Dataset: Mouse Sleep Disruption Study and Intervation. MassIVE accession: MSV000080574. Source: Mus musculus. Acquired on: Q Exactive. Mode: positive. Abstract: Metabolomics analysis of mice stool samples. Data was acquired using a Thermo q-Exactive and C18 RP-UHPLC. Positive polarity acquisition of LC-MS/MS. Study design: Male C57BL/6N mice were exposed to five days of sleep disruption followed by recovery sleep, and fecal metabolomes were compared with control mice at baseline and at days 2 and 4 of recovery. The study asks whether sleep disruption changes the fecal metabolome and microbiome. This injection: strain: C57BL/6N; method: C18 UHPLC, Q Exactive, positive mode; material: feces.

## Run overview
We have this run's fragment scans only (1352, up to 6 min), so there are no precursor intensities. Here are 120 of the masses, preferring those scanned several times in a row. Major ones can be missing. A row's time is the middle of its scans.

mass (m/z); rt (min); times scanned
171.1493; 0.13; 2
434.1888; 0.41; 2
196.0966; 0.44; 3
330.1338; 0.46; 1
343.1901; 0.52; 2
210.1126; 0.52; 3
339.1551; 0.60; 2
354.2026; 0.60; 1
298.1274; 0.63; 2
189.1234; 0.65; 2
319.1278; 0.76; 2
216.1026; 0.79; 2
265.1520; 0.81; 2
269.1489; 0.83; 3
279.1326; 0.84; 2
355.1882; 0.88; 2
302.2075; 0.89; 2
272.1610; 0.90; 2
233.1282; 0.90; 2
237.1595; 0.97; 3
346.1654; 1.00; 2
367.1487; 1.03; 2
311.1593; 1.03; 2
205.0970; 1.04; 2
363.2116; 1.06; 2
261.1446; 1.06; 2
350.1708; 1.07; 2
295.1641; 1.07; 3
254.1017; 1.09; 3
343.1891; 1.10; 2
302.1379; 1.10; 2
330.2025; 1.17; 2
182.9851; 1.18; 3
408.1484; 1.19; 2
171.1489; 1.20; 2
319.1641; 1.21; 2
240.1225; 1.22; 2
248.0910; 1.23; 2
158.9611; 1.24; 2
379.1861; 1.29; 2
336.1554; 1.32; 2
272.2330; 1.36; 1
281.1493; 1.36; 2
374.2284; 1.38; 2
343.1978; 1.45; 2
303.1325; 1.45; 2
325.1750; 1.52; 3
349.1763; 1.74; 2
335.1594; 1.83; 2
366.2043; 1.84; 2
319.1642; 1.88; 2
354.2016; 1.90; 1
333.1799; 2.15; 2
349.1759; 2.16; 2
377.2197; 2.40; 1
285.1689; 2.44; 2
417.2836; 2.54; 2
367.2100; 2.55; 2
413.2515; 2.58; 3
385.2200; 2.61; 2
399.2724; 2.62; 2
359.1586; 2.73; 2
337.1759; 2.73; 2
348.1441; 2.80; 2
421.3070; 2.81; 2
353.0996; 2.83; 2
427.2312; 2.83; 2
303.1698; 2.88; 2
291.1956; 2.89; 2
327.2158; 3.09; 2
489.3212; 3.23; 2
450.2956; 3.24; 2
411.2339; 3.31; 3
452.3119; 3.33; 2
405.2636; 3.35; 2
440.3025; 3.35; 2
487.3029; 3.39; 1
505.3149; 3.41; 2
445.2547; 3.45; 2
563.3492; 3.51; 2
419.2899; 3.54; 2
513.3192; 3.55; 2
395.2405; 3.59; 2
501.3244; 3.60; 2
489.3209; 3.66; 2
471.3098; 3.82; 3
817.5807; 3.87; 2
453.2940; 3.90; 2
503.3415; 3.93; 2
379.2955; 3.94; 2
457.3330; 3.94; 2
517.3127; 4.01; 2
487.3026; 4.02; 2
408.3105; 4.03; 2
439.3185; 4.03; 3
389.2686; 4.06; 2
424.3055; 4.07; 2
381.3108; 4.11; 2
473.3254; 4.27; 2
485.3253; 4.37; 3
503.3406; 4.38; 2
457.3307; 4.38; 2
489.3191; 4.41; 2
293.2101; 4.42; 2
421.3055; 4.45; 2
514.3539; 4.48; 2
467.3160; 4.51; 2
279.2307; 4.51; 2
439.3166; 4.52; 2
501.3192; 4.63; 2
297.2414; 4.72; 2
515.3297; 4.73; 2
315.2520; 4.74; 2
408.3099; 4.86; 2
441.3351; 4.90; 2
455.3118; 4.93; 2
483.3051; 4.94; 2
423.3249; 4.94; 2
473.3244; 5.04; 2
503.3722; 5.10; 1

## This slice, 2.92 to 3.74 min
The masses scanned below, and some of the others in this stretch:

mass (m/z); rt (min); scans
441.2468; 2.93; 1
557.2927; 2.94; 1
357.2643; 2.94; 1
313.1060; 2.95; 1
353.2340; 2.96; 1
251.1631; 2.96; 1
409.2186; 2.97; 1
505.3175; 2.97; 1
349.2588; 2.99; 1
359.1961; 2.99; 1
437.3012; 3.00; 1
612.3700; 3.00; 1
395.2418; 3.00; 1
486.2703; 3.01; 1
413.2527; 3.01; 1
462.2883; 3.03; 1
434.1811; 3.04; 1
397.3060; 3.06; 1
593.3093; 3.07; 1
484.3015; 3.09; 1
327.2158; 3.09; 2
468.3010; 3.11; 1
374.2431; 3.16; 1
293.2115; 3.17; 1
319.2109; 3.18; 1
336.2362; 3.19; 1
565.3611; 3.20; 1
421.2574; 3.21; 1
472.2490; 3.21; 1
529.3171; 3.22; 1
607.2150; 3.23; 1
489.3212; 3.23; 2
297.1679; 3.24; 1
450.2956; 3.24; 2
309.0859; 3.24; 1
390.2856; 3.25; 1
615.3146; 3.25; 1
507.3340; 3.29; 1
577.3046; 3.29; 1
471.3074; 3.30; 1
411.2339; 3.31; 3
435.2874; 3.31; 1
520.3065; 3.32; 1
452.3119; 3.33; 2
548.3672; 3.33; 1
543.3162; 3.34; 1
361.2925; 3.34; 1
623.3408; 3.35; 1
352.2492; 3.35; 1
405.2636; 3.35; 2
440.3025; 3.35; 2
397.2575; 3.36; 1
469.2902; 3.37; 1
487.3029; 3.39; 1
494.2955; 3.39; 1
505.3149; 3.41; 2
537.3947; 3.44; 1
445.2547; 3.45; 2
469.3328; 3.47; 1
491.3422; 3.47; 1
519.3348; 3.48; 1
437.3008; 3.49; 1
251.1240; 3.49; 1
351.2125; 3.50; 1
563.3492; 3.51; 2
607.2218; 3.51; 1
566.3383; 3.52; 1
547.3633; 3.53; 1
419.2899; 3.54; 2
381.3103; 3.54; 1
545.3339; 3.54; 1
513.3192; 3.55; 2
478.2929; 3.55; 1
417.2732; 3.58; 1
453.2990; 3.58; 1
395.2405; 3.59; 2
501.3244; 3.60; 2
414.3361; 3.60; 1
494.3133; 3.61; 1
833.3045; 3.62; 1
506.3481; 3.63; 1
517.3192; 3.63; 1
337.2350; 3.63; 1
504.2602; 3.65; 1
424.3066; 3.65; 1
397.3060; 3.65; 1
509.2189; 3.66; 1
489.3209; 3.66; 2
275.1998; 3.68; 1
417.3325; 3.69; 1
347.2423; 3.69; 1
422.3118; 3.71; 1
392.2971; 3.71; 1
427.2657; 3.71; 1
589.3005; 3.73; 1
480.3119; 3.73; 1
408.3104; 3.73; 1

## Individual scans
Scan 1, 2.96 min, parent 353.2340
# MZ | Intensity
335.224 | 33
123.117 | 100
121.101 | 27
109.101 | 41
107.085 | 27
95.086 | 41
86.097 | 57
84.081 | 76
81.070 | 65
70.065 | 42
Ranked ion formulas (unconfirmed): C21H29N4O+ 0.15; C19H34N2O2P+ 0.13. Mass differences fit H2O to 335.224. Small ions: 123.117 C9H15+, 121.101 C9H13+, 109.101 C8H13+, 107.085 C8H11+, 95.086 C7H11+, 86.097 C5H12N+, 84.081 C5H10N+, 81.070 C6H9+, 70.065 C4H8N+. Often a marker: 86.097 (leucine or isoleucine immonium), 84.081 (lysine or pipecolate immonium), 70.065 (proline immonium); isomers are possible.

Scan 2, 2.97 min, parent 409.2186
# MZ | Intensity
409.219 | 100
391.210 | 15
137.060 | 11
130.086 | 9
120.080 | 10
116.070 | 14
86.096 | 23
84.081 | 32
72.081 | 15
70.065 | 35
Ranked ion formulas (unconfirmed): C17H33N2O9+ 0.18. Mass differences fit H2O to 391.210. Small ions: 116.070 C5H10NO2+, 86.096 C5H12N+, 84.081 C5H10N+, 72.081 C4H10N+, 70.065 C4H8N+. Often a marker: 86.096 (leucine or isoleucine immonium), 84.081 (lysine or pipecolate immonium), 70.065 (proline immonium); isomers are possible.

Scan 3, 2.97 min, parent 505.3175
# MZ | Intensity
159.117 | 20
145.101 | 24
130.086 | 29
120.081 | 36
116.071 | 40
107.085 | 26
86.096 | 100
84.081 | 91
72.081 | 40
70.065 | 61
Small ions: 159.117 C12H15+, 145.101 C11H13+, 116.071 C5H10NO2+, 107.085 C8H11+, 86.096 C5H12N+, 84.081 C5H10N+, 72.081 C4H10N+, 70.065 C4H8N+. Often a marker: 86.096 (leucine or isoleucine immonium), 84.081 (lysine or pipecolate immonium), 70.065 (proline immonium); isomers are possible.

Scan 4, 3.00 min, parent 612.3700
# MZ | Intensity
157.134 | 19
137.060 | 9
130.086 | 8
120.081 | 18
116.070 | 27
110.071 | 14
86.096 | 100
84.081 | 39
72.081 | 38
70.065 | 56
Small ions: 116.070 C5H10NO2+, 86.096 C5H12N+, 84.081 C5H10N+, 72.081 C4H10N+, 70.065 C4H8N+. Often a marker: 86.096 (leucine or isoleucine immonium), 84.081 (lysine or pipecolate immonium), 70.065 (proline immonium); isomers are possible.

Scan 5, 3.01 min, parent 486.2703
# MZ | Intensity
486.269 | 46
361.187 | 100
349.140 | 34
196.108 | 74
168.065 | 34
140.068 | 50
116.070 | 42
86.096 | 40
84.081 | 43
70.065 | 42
Small ions: 116.070 C5H10NO2+, 86.096 C5H12N+, 84.081 C5H10N+, 70.065 C4H8N+. Often a marker: 86.096 (leucine or isoleucine immonium), 84.081 (lysine or pipecolate immonium), 70.065 (proline immonium); isomers are possible.

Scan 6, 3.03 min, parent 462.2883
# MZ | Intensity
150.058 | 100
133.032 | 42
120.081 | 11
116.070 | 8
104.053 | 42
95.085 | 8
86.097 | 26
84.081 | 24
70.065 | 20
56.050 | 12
Tentative composition C23H44NO6S+. This scan alone may not settle the call.
Assigned peaks: m/z 56.050 C3H6N+; m/z 70.065 C4H8N+; m/z 84.081 C5H10N+; m/z 86.097 C5H12N+; m/z 95.085 C7H11+; m/z 104.053 C4H10NS+; m/z 116.070 C5H10NO2+; m/z 133.032 C5H9O2S+; m/z 150.058 C5H12NO2S+

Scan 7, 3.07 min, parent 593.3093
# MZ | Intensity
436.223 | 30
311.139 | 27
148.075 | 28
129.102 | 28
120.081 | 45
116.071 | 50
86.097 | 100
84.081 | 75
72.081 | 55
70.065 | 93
Small ions: 116.071 C5H10NO2+, 86.097 C5H12N+, 84.081 C5H10N+, 72.081 C4H10N+, 70.065 C4H8N+. Often a marker: 86.097 (leucine or isoleucine immonium), 84.081 (lysine or pipecolate immonium), 70.065 (proline immonium); isomers are possible.

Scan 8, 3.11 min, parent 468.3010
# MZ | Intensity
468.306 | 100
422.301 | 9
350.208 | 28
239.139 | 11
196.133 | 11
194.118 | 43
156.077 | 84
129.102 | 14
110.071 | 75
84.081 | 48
Small ions: 84.081 C5H10N+. Often a marker: 84.081 (lysine or pipecolate immonium); isomers are possible.

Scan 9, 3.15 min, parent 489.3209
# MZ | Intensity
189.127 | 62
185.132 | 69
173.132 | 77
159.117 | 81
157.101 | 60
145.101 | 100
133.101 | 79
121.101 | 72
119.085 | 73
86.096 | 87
Small ions: 173.132 C13H17+, 159.117 C12H15+, 157.101 C12H13+, 145.101 C11H13+, 133.101 C10H13+, 121.101 C9H13+, 119.085 C9H11+, 86.096 C5H12N+. Often a marker: 86.096 (leucine or isoleucine immonium); isomers are possible.

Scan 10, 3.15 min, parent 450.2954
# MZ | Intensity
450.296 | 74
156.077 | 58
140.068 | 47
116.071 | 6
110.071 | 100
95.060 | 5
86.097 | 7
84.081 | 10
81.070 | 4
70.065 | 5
The ion is C24H40N3O5+. This scan alone may not settle the call.
Assigned peaks: m/z 70.065 C4H8N+; m/z 84.081 C5H10N+; m/z 86.097 C5H12N+; m/z 95.060 C5H7N2+; m/z 110.071 C5H8N3+; m/z 116.071 C5H10NO2+; m/z 156.077 C6H10N3O2+; m/z 450.296 precursor

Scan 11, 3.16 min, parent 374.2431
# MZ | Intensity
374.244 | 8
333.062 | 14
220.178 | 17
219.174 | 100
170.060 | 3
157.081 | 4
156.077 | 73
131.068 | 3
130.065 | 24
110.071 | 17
Likely formula C21H31N3O3 ([M+H]+, ion C21H32N3O3+).
Assigned peaks: m/z 110.071 C5H8N3+; m/z 130.065 C9H8N+; m/z 156.077 C6H10N3O2+; m/z 219.174 C15H23O+; m/z 374.244 precursor
Possible structures for C21H31N3O3 [M+H]+ (probability): CC(C)(C)c1cc(CNC(Cc2cnc[nH]2)C(=O)O)cc(C(C)(C)C)c1O (in silico) 0.12; CC(C)=CCCC(C)=CCCC(C)=CC(=O)NC(Cc1cnc[nH]1)C(=O)O (in silico) 0.03; other 0.85

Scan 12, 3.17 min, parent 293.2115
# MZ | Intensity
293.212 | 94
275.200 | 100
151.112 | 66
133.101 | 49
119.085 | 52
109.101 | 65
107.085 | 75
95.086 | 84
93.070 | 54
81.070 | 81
Lipid FA 18:3;O2 (C18H30O4, [M+H-H2O]+), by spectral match.
Assigned peaks: m/z 81.070 C6H9+; m/z 93.070 C7H9+; m/z 95.086 C7H11+; m/z 107.085 C8H11+; m/z 109.101 C8H13+; m/z 119.085 C9H11+; m/z 133.101 C10H13+; m/z 151.112 C10H15O+; m/z 275.200 C18H27O2+ (loss of H2O); m/z 293.212 precursor

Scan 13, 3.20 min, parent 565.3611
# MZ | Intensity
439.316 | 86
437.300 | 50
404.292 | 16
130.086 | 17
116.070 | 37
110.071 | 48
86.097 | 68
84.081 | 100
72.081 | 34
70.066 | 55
Small ions: 116.070 C5H10NO2+, 86.097 C5H12N+, 84.081 C5H10N+, 72.081 C4H10N+, 70.066 C4H8N+. Often a marker: 86.097 (leucine or isoleucine immonium), 84.081 (lysine or pipecolate immonium), 70.066 (proline immonium); isomers are possible.

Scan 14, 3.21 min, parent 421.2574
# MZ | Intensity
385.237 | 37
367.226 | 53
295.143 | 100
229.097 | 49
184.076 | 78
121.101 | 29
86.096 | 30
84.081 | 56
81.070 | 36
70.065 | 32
Ranked ion formulas (unconfirmed): C25H33N4O2+ 0.09. Mass differences fit 2 H2O to 385.237, 3 H2O to 367.226. Small ions: 121.101 C9H13+, 86.096 C5H12N+, 84.081 C5H10N+, 81.070 C6H9+, 70.065 C4H8N+. Often a marker: 84.081 (lysine or pipecolate immonium), 70.065 (proline immonium); isomers are possible.

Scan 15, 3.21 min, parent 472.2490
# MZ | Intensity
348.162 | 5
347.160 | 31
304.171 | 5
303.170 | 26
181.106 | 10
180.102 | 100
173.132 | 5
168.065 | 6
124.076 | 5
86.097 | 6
Small ions: 173.132 C13H17+, 86.097 C5H12N+.

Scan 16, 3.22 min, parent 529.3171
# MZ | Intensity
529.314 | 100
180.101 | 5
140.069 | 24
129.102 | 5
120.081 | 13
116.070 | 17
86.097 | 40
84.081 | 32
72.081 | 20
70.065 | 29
Small ions: 116.070 C5H10NO2+, 86.097 C5H12N+, 84.081 C5H10N+, 72.081 C4H10N+, 70.065 C4H8N+. Often a marker: 86.097 (leucine or isoleucine immonium), 84.081 (lysine or pipecolate immonium), 70.065 (proline immonium); isomers are possible.

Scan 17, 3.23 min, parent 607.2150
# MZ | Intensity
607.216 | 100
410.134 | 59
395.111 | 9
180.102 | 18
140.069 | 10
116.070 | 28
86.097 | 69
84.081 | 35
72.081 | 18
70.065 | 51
Small ions: 116.070 C5H10NO2+, 86.097 C5H12N+, 84.081 C5H10N+, 72.081 C4H10N+, 70.065 C4H8N+. Often a marker: 86.097 (leucine or isoleucine immonium), 84.081 (lysine or pipecolate immonium), 70.065 (proline immonium); isomers are possible.

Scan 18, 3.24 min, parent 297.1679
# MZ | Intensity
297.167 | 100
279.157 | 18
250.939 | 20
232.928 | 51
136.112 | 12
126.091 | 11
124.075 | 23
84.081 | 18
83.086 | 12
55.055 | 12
Mass differences fit H2O to 279.157. Small ions: 136.112 C9H14N+, 84.081 C5H10N+, 83.086 C6H11+, 55.055 C4H7+. Often a marker: 84.081 (lysine or pipecolate immonium); isomers are possible.

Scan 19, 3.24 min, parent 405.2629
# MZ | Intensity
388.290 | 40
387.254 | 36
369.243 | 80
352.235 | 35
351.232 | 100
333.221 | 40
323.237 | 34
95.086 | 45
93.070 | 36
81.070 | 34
Mass differences fit H2O to 387.254, 2 H2O to 369.243, 3 H2O to 351.232. Small ions: 95.086 C7H11+, 93.070 C7H9+, 81.070 C6H9+.

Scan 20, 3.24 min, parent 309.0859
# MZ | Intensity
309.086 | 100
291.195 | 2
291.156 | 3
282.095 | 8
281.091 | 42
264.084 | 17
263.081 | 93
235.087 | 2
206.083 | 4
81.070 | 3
[M+H]+ of C17H12N2O4, probably Flazin, O=C(O)c1cc2c([nH]c3ccccc32)c(-c2ccc(CO)o2)n1.
Assigned peaks: m/z 263.081 C16H11N2O2+ (loss of CH2O2); m/z 281.091 C16H13N2O3+ (loss of CO); m/z 309.086 precursor
Possible structures for C17H12N2O4 [M+H]+ (probability): Flazin, O=C(O)c1cc2c([nH]c3ccccc32)c(-c2ccc(CO)o2)n1 0.80; other 0.20

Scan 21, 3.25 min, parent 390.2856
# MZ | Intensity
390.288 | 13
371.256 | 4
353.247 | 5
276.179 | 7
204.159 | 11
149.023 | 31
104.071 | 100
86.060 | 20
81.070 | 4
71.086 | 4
Small ions: 104.071 C4H10NO2+, 86.060 C4H8NO+.

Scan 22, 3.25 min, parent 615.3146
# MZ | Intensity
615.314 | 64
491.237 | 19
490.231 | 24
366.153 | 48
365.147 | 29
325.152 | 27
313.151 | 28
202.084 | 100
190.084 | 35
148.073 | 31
[M+Na]+ of C33H44N4O6; best candidate, uncertain: Urobilinogen, CCC1=C(C)C(Cc2[nH]c(Cc3[nH]c(CC4NC(=O)C(C)=C4CC)c(C)c3CCC(=O)O)c(CCC(=O)O)c2C)NC1=O. Class: Tetrapyrroles and derivatives.
Assigned peaks: m/z 148.073 C7H11NNaO+; m/z 190.084 C9H13NNaO2+; m/z 202.084 C10H13NNaO2+; m/z 491.237 C28H36NaO6+; m/z 615.314 precursor
Possible structures for C33H44N4O6 [M+Na]+ (probability): Urobilinogen, CCC1=C(C)C(Cc2[nH]c(Cc3[nH]c(CC4NC(=O)C(C)=C4CC)c(C)c3CCC(=O)O)c(CCC(=O)O)c2C)NC1=O 0.64; CCC1=C(C)C(Cc2[nH]c(Cc3[nH]c(CC4NC(=O)C(CC)=C4C)c(C)c3CCC(=O)O)c(CCC(=O)O)c2C)NC1=O 0.04; other 0.32

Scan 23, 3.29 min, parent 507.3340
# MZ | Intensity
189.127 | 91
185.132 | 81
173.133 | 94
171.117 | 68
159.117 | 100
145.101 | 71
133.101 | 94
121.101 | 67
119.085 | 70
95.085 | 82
Small ions: 173.133 C13H17+, 171.117 C13H15+, 159.117 C12H15+, 145.101 C11H13+, 133.101 C10H13+, 121.101 C9H13+, 119.085 C9H11+, 95.085 C7H11+.

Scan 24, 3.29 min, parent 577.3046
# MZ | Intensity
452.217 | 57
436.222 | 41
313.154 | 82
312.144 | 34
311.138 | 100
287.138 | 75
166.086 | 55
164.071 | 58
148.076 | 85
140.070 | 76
Tentative composition C32H41N4O6+.
Assigned peaks: m/z 140.070 C7H10NO2+; m/z 148.076 C9H10NO+; m/z 164.071 C9H10NO2+; m/z 166.086 C9H12NO2+; m/z 287.138 C16H19N2O3+; m/z 311.138 C18H19N2O3+; m/z 313.154 C18H21N2O3+; m/z 436.222 C25H30N3O4+; m/z 452.217 C25H30N3O5+

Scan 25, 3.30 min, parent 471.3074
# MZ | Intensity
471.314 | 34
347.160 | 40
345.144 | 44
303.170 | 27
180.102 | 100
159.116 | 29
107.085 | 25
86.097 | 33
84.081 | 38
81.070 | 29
Small ions: 159.116 C12H15+, 107.085 C8H11+, 86.097 C5H12N+, 84.081 C5H10N+, 81.070 C6H9+. Often a marker: 86.097 (leucine or isoleucine immonium), 84.081 (lysine or pipecolate immonium); isomers are possible.

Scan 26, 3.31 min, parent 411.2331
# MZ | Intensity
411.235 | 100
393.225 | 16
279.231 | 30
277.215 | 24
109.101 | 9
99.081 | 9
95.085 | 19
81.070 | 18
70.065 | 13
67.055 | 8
Small ions: 109.101 C8H13+, 95.085 C7H11+, 81.070 C6H9+, 70.065 C4H8N+, 67.055 C5H7+. Often a marker: 70.065 (proline immonium); isomers are possible.

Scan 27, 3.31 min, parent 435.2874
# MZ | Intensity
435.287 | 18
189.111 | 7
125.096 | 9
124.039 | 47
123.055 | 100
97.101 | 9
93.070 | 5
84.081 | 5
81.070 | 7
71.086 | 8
Tentative composition C24H39N2O5+. This scan alone may not settle the call.
Assigned peaks: m/z 71.086 C5H11+; m/z 81.070 C6H9+; m/z 84.081 C5H10N+; m/z 93.070 C7H9+; m/z 97.101 C7H13+; m/z 123.055 C6H7N2O+; m/z 124.039 C6H6NO2+; m/z 125.096 C8H13O+; m/z 189.111 C9H17O4+; m/z 435.287 precursor

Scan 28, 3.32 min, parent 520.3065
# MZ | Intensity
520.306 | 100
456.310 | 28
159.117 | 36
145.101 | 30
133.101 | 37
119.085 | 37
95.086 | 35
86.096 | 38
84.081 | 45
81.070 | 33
Tentative composition C27H47NNaO5S+. Another ion of the same compound would help confirm this.
Assigned peaks: m/z 81.070 C6H9+; m/z 84.081 C5H10N+; m/z 86.096 C5H12N+; m/z 95.086 C7H11+; m/z 119.085 C9H11+; m/z 133.101 C10H13+; m/z 145.101 C11H13+; m/z 159.117 C12H15+; m/z 520.306 precursor

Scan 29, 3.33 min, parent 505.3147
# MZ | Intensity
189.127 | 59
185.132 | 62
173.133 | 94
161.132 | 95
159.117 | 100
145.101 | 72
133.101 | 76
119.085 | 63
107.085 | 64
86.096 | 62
Small ions: 173.133 C13H17+, 161.132 C12H17+, 159.117 C12H15+, 145.101 C11H13+, 133.101 C10H13+, 119.085 C9H11+, 107.085 C8H11+, 86.096 C5H12N+. Often a marker: 86.096 (leucine or isoleucine immonium); isomers are possible.

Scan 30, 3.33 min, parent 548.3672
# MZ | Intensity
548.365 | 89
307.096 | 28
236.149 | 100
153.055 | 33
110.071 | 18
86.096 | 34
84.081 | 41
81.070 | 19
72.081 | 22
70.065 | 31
Ranked ion formulas (unconfirmed): C28H55NO7P+ 0.17; C30H50N3O6+ 0.10. Small ions: 86.096 C5H12N+, 84.081 C5H10N+, 81.070 C6H9+, 72.081 C4H10N+, 70.065 C4H8N+. Often a marker: 86.096 (leucine or isoleucine immonium), 84.081 (lysine or pipecolate immonium), 70.065 (proline immonium); isomers are possible.

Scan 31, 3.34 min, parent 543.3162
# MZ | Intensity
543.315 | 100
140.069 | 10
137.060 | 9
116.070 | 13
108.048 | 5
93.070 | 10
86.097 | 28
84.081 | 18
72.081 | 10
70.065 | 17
Small ions: 116.070 C5H10NO2+, 93.070 C7H9+, 86.097 C5H12N+, 84.081 C5H10N+, 72.081 C4H10N+, 70.065 C4H8N+. Often a marker: 86.097 (leucine or isoleucine immonium), 84.081 (lysine or pipecolate immonium), 70.065 (proline immonium); isomers are possible.

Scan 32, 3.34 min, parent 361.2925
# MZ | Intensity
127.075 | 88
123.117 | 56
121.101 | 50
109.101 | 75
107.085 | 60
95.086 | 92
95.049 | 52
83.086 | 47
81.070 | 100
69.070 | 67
Small ions: 123.117 C9H15+, 121.101 C9H13+, 109.101 C8H13+, 107.085 C8H11+, 95.086 C7H11+, 83.086 C6H11+, 81.070 C6H9+, 69.070 C5H9+.

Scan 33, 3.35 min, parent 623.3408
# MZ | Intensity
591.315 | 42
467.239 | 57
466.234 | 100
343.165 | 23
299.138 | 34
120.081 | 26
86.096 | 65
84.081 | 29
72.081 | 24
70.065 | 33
Likely formula C34H46N4O7 ([M+H]+, ion C34H47N4O7+). This scan alone may not settle the call.
Assigned peaks: m/z 70.065 C4H8N+; m/z 72.081 C4H10N+; m/z 84.081 C5H10N+; m/z 86.096 C5H12N+; m/z 299.138 C17H19N2O3+; m/z 343.165 C19H23N2O4+; m/z 467.239 C28H35O6+; m/z 591.315 C33H43N4O6+ (loss of CH4O)

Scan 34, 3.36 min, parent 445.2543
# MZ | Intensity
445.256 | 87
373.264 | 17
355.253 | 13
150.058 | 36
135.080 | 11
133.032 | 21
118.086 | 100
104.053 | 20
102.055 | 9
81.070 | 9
Tentative composition C24H38NaO6+. Another ion of the same compound would help confirm this. Much of the strong signal is not assigned to this ion.

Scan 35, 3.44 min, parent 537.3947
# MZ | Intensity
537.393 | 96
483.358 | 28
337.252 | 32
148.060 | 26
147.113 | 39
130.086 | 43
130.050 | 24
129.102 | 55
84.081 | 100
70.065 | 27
Small ions: 130.050 C5H8NO3+, 84.081 C5H10N+, 70.065 C4H8N+. Often a marker: 84.081 (lysine or pipecolate immonium), 70.065 (proline immonium); isomers are possible.

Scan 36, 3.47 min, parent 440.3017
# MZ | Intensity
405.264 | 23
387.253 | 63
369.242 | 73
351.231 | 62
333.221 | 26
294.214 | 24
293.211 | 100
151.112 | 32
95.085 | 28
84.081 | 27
The ion is C24H42NO6+. This scan alone may not settle the call.
Assigned peaks: m/z 95.085 C7H11+; m/z 151.112 C10H15O+; m/z 293.211 C18H29O3+; m/z 351.231 C24H31O2+; m/z 369.242 C24H33O3+; m/z 387.253 C24H35O4+ (loss of 2 H2O + NH3); m/z 405.264 C24H37O5+ (loss of H2O + NH3)

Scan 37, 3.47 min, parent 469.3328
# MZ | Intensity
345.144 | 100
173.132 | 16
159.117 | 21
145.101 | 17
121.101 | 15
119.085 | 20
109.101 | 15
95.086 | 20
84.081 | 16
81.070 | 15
Small ions: 173.132 C13H17+, 159.117 C12H15+, 145.101 C11H13+, 121.101 C9H13+, 119.085 C9H11+, 109.101 C8H13+, 95.086 C7H11+, 84.081 C5H10N+, 81.070 C6H9+. Often a marker: 84.081 (lysine or pipecolate immonium); isomers are possible.

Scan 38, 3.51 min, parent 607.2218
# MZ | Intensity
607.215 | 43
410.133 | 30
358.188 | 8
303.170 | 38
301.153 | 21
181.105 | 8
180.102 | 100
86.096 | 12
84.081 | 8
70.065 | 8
Small ions: 86.096 C5H12N+, 84.081 C5H10N+, 70.065 C4H8N+.

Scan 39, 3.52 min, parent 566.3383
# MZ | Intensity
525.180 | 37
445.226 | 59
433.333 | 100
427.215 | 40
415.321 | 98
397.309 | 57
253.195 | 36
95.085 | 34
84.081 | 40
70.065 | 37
Tentative composition C27H52NO9S+.
Assigned peaks: m/z 95.085 C7H11+; m/z 253.195 C19H25+; m/z 415.321 C24H47O3S+; m/z 433.333 C24H49O4S+

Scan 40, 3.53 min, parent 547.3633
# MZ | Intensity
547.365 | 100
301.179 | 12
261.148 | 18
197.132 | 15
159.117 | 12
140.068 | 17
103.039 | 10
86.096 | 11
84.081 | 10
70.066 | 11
Small ions: 159.117 C12H15+, 103.039 C4H7O3+, 86.096 C5H12N+, 84.081 C5H10N+, 70.066 C4H8N+. Often a marker: 86.096 (leucine or isoleucine immonium), 84.081 (lysine or pipecolate immonium), 70.066 (proline immonium); isomers are possible.

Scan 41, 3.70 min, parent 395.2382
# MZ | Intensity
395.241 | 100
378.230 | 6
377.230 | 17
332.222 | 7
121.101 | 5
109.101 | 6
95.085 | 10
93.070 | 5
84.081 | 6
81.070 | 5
Mass differences fit H2O to 377.230. Small ions: 121.101 C9H13+, 109.101 C8H13+, 95.085 C7H11+, 93.070 C7H9+, 84.081 C5H10N+, 81.070 C6H9+. Often a marker: 84.081 (lysine or pipecolate immonium); isomers are possible.

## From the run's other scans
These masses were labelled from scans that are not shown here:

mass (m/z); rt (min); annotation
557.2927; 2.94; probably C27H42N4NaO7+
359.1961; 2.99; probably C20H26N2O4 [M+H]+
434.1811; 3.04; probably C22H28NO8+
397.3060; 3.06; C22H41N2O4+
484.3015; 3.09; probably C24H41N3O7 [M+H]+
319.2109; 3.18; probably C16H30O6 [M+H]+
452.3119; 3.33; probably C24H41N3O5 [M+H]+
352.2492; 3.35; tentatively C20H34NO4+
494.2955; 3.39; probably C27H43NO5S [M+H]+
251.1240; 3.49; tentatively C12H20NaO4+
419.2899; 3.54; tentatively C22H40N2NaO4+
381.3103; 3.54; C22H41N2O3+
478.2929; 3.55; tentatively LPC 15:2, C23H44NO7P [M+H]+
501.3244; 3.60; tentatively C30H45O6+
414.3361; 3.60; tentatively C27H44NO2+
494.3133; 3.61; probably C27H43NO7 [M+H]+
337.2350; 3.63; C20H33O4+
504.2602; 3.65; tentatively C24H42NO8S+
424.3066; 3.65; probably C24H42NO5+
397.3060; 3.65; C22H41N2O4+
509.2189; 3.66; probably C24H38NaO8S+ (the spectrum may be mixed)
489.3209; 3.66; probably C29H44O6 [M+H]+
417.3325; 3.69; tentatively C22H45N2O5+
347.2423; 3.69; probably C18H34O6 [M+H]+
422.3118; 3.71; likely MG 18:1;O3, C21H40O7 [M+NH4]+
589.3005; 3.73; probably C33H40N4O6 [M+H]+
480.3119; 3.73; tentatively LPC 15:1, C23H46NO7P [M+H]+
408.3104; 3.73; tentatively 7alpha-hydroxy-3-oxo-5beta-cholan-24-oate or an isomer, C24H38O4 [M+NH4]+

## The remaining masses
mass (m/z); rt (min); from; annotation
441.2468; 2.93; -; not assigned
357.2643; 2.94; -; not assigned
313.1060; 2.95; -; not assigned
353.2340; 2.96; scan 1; not assigned
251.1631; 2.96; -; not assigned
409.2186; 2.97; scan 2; not assigned
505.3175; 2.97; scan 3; not assigned
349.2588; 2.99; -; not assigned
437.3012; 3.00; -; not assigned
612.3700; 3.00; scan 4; not assigned
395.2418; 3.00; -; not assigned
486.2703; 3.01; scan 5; not assigned
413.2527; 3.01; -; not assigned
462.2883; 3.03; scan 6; tentatively C23H44NO6S+
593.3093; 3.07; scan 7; not assigned
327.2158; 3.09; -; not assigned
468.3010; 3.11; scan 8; not assigned
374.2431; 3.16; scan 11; probably C21H31N3O3 [M+H]+
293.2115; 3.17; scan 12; putatively FA 18:3;O2, C18H30O4 [M+H-H2O]+
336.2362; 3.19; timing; probably [M+NH4]+ of the molecule that gives 319.2109 (C16H30O6)
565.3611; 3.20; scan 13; not assigned
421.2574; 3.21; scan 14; not assigned
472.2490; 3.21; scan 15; not assigned
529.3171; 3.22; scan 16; not assigned
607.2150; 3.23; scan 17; not assigned
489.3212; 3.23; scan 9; not assigned
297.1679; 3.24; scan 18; not assigned
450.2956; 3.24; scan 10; probably C24H40N3O5+
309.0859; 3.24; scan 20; likely Flazin, C17H12N2O4 [M+H]+
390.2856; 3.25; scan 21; not assigned
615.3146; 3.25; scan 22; tentatively Urobilinogen, C33H44N4O6 [M+Na]+
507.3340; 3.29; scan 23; not assigned
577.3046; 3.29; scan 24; tentatively C32H41N4O6+
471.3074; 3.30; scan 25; not assigned
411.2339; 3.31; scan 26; not assigned
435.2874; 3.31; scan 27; tentatively C24H39N2O5+
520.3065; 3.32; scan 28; tentatively C27H47NNaO5S+
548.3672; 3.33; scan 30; not assigned
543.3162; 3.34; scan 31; not assigned
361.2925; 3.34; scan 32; not assigned
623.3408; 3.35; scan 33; probably C34H46N4O7 [M+H]+
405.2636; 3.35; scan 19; not assigned
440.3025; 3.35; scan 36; probably C24H42NO6+
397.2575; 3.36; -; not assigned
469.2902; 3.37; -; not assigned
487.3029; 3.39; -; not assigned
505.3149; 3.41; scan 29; not assigned
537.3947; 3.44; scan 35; not assigned
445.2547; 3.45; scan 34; tentatively C24H38NaO6+ (the spectrum may be mixed)
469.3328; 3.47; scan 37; not assigned
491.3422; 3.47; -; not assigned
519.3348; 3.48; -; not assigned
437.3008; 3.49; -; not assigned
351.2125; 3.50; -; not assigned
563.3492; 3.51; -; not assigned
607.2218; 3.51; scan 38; not assigned
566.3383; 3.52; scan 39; tentatively C27H52NO9S+
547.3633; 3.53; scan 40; not assigned
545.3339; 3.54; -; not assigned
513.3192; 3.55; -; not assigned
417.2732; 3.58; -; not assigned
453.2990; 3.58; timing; probably [M+H-2H2O]+ of the molecule that gives 489.3209 (C29H44O6)
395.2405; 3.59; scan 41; not assigned
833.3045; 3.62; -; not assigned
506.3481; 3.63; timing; probably [M+NH4]+ of the molecule that gives 489.3209 (C29H44O6)
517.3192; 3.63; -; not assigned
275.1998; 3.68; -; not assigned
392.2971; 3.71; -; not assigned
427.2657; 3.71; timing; probably [M+Na]+ of the molecule that gives 422.3118 (likely MG 18:1;O3)

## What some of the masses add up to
- At 3.18 min, 2 masses probably come from one molecule, C16H30O6: 319.2109 [M+H]+ and 336.2362 [M+NH4]+.
- At 3.66 min, 3 masses probably come from one molecule, C29H44O6: 489.3209 [M+H]+, 506.3481 [M+NH4]+ and 453.2990 [M+H-2H2O]+.
- At 3.71 min, 2 masses probably come from one molecule, likely MG 18:1;O3 (C21H40O7): 422.3118 [M+NH4]+ and 427.2657 [M+Na]+.